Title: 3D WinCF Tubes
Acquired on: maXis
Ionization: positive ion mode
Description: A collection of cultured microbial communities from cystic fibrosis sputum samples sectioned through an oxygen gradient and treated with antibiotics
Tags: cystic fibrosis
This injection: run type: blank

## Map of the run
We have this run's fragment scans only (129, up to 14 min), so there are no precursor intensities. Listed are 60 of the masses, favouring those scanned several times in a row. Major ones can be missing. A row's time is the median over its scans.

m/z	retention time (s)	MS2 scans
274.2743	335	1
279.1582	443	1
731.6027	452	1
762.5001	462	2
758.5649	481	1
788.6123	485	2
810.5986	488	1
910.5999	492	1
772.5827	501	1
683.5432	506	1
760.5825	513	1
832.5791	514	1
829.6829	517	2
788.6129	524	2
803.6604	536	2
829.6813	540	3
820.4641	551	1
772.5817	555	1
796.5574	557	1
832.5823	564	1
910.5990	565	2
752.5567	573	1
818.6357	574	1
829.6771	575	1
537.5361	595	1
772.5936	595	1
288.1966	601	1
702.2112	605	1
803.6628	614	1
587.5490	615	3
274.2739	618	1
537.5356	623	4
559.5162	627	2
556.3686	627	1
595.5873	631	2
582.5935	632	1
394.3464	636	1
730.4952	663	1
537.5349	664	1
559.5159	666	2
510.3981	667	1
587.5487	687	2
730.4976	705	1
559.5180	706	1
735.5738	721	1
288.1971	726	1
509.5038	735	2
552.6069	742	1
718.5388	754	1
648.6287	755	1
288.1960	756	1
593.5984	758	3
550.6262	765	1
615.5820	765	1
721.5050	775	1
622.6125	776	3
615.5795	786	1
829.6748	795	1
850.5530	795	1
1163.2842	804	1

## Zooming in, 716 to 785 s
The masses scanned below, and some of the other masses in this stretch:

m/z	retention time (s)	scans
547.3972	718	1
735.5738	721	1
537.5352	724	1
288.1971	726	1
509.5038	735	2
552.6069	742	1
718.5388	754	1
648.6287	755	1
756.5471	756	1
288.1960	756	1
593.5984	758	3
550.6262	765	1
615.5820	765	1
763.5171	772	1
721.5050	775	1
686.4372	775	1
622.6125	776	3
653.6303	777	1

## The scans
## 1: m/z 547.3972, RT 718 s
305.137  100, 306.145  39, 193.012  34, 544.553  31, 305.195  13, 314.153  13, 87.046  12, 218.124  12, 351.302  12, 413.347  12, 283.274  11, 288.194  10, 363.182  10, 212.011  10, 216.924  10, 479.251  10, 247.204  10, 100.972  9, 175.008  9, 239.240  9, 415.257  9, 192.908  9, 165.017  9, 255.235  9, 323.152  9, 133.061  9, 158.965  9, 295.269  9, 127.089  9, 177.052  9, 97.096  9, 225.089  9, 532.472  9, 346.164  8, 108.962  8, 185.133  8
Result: Tentative composition C33H55O6+. Class: Benzene and substituted derivatives.
Peak assignments:
- m/z 165.017 C8H5O4+
- m/z 185.133 C14H17+
- m/z 193.012 C9H5O5+
- m/z 225.089 C15H13O2+
- m/z 247.204 C17H27O+
- m/z 305.137 C17H21O5+
- m/z 305.195 C15H29O6+
- m/z 351.302 C26H39+ loss of C7H16O6
- m/z 363.182 C20H27O6+ loss of C13H28
Candidates for C33H54O6 [M+H]+, with the chance of each:
- Tris(2-ethylhexyl)trimellitate, CCCCC(CC)COC(=O)c1ccc(C(=O)OCC(CC)CCCC)c(C(=O)OCC(CC)CCCC)c1: 21%
- trioctyl benzene-1,2,4-tricarboxylate, CCCCCCCCOC(=O)c1ccc(C(=O)OCCCCCCCC)c(C(=O)OCCCCCCCC)c1: 13%
- not listed: 66%

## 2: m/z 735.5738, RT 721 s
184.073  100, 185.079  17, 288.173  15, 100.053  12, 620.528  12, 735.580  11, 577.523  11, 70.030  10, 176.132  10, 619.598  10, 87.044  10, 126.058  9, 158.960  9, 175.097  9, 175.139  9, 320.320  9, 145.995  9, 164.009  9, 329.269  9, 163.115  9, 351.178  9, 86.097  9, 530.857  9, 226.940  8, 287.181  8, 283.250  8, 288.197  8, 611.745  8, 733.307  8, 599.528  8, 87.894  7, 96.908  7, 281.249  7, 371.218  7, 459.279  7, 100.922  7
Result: By mass alone: 87.044 C4H7O2+, 86.097 C5H12N+.

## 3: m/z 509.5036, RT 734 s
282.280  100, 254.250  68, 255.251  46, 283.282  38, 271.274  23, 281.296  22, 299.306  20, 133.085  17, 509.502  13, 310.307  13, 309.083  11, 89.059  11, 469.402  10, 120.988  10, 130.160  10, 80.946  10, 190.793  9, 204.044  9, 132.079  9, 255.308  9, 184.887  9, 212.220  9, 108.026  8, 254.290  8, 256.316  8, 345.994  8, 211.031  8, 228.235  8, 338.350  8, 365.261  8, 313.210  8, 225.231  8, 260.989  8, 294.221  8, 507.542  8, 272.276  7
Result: Tentative composition C32H65N2O2+. This spectrum alone may not be enough to confirm it.

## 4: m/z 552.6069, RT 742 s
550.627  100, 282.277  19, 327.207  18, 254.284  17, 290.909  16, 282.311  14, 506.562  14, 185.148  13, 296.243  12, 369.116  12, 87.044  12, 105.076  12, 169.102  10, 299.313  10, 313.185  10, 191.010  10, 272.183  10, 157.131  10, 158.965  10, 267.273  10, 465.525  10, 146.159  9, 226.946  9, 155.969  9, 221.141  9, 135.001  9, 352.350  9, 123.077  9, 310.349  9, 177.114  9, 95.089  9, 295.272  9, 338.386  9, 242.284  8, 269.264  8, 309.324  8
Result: Mass differences fit C2H6O to 506.562. By mass alone: 87.044 C4H7O2+.

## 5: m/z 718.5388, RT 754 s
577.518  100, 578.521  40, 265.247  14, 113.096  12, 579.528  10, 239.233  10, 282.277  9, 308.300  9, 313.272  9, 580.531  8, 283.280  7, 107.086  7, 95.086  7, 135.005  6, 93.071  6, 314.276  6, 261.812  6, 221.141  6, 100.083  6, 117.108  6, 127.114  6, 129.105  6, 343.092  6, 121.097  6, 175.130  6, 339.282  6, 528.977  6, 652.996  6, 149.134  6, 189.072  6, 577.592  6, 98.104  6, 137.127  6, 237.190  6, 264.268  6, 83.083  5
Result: phosphatidylethanolamine; PE 34:1; C39H76NO8P; [M+H]+.
Peak assignments:
- m/z 93.071 C7H9+
- m/z 95.086 C7H11+
- m/z 107.086 C8H11+
- m/z 113.096 C7H13O+
- m/z 264.268 C18H34N+
- m/z 282.277 C18H36NO+
- m/z 313.272 C19H37O3+
- m/z 577.518 C37H69O4+ loss of C2H8NO4P
- m/z 580.531 C36H70NO4+ loss of C3H7O4P

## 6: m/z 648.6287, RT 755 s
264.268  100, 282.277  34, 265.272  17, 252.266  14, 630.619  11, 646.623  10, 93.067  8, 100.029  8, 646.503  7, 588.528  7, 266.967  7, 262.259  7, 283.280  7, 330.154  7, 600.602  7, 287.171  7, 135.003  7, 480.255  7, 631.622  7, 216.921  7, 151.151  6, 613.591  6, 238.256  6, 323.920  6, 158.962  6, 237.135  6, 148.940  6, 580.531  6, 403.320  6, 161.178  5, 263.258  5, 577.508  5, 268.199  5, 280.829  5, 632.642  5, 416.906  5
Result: [M+H]+ of Cer 18:1;O2/24:1, C42H81NO3 (rule-based lipid annotation).
Peak assignments:
- m/z 252.266 C17H34N+
- m/z 264.268 C18H34N+
- m/z 282.277 C18H36NO+
- m/z 600.602 C41H78NO+ loss of CH4O2
- m/z 613.591 C42H77O2+ loss of H2O + NH3
- m/z 630.619 C42H80NO2+ loss of H2O

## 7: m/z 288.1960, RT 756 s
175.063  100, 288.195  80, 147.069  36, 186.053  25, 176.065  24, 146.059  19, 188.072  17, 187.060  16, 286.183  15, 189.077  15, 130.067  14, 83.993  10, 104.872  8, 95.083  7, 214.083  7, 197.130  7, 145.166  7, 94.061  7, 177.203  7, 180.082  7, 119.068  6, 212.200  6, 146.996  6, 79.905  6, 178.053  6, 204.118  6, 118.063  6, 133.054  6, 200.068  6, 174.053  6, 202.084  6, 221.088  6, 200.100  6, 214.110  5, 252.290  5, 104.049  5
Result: Ion formula C18H26NO2+; adduct and structure open. Class: Quinolines and derivatives.
Peak assignments:
- m/z 104.049 C7H6N+ loss of C11H20O2
- m/z 146.059 C9H8NO+ loss of C9H18O
- m/z 174.053 C10H8NO2+ loss of C8H18
- m/z 197.130 C15H17+ loss of C3H9NO2
- m/z 202.084 C12H12NO2+ loss of C6H14
- m/z 288.195 C18H26NO2+ precursor

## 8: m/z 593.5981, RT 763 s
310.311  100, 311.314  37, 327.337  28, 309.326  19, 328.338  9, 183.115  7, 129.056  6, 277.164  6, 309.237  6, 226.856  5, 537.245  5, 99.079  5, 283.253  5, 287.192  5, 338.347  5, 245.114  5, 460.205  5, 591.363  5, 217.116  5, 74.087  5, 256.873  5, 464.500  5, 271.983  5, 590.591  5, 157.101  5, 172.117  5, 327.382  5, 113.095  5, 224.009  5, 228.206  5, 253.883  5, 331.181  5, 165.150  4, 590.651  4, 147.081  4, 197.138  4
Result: Tentative composition C38H77N2O2+.
Peak assignments:
- m/z 99.079 C6H11O+
- m/z 113.095 C7H13O+
- m/z 147.081 C10H11O+
- m/z 157.101 C12H13+
- m/z 309.326 C20H41N2+
- m/z 310.311 C20H40NO+
- m/z 327.337 C20H43N2O+
Candidates for C38H76N2O2 [M+H]+, with the chance of each:
- CCCCCCCCCCCCCCCCCC(=O)NCCNC(=O)CCCCCCCCCCCCCCCCC: 46%
- CC(C)CCCCCCCCCCCCCCC(=O)NCCNC(=O)CCCCCCCCCCCCCCC(C)C: 3%
- not listed: 51%

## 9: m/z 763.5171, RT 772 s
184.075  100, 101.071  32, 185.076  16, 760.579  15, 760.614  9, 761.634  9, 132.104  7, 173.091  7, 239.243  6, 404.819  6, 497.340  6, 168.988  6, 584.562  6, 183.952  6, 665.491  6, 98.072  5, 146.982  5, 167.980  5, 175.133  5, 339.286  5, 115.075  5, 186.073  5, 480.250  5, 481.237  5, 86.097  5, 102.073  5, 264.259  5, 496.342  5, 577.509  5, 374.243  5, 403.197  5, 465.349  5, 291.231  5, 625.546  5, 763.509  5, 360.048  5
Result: By mass alone: 101.071 C4H9N2O+, 86.097 C5H12N+.

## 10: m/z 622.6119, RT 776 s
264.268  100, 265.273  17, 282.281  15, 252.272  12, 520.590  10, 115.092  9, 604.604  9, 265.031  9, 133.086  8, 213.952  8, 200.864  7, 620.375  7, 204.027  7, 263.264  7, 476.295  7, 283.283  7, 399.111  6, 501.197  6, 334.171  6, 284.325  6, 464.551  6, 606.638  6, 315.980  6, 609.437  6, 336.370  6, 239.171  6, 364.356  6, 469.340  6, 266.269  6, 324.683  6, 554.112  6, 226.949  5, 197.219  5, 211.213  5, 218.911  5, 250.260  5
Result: [M+H]+ of Cer 18:1;O2/22:0, C40H79NO3 (rule-based lipid annotation). Double-bond positions are not determined.
Peak assignments:
- m/z 264.268 C18H34N+
- m/z 364.356 C24H46NO+
- m/z 604.604 C40H78NO2+ loss of H2O

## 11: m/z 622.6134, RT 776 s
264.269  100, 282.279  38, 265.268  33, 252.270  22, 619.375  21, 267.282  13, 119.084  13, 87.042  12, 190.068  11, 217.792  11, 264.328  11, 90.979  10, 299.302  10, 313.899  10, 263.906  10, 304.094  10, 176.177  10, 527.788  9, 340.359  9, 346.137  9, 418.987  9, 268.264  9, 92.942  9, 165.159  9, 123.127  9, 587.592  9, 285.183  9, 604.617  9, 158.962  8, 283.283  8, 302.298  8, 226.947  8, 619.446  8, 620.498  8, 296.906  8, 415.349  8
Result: Lipid: Cer 18:1;O2/22:0 (C40H79NO3, [M+H]+). Double-bond positions are not determined.
Peak assignments:
- m/z 119.084 C9H11+
- m/z 252.270 C17H34N+
- m/z 264.269 C18H34N+
- m/z 268.264 C17H34NO+
- m/z 282.279 C18H36NO+
- m/z 340.359 C22H46NO+

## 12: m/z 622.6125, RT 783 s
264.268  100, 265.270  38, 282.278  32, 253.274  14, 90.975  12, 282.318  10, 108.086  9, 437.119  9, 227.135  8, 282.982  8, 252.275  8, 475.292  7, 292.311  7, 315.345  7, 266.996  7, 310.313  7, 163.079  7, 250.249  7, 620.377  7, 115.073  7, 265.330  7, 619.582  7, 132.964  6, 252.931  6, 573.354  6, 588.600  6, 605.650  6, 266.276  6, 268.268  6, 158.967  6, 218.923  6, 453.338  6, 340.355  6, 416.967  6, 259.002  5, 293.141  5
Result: The fragments point to ceramide: Cer 18:1;O2/22:0, C40H79NO3, [M+H]+.
Peak assignments:
- m/z 264.268 C18H34N+
- m/z 282.278 C18H36NO+
- m/z 340.355 C22H46NO+

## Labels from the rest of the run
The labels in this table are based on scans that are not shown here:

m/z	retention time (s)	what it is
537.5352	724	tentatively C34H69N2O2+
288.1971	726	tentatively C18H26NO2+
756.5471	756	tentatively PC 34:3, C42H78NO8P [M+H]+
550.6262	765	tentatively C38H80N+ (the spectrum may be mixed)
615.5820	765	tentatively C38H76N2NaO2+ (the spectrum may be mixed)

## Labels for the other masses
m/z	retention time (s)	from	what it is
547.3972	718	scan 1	tentatively C33H55O6+
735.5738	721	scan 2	unknown
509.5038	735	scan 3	tentatively C32H65N2O2+
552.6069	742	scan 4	unknown
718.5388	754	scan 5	PE 34:1, C39H76NO8P [M+H]+
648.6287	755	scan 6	Cer 18:1;O2/24:1, C42H81NO3 [M+H]+
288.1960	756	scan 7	C18H26NO2+
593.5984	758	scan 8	tentatively C38H77N2O2+
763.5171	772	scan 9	unknown
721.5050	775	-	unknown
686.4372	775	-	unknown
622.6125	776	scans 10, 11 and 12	Cer 18:1;O2/22:0, C40H79NO3 [M+H]+
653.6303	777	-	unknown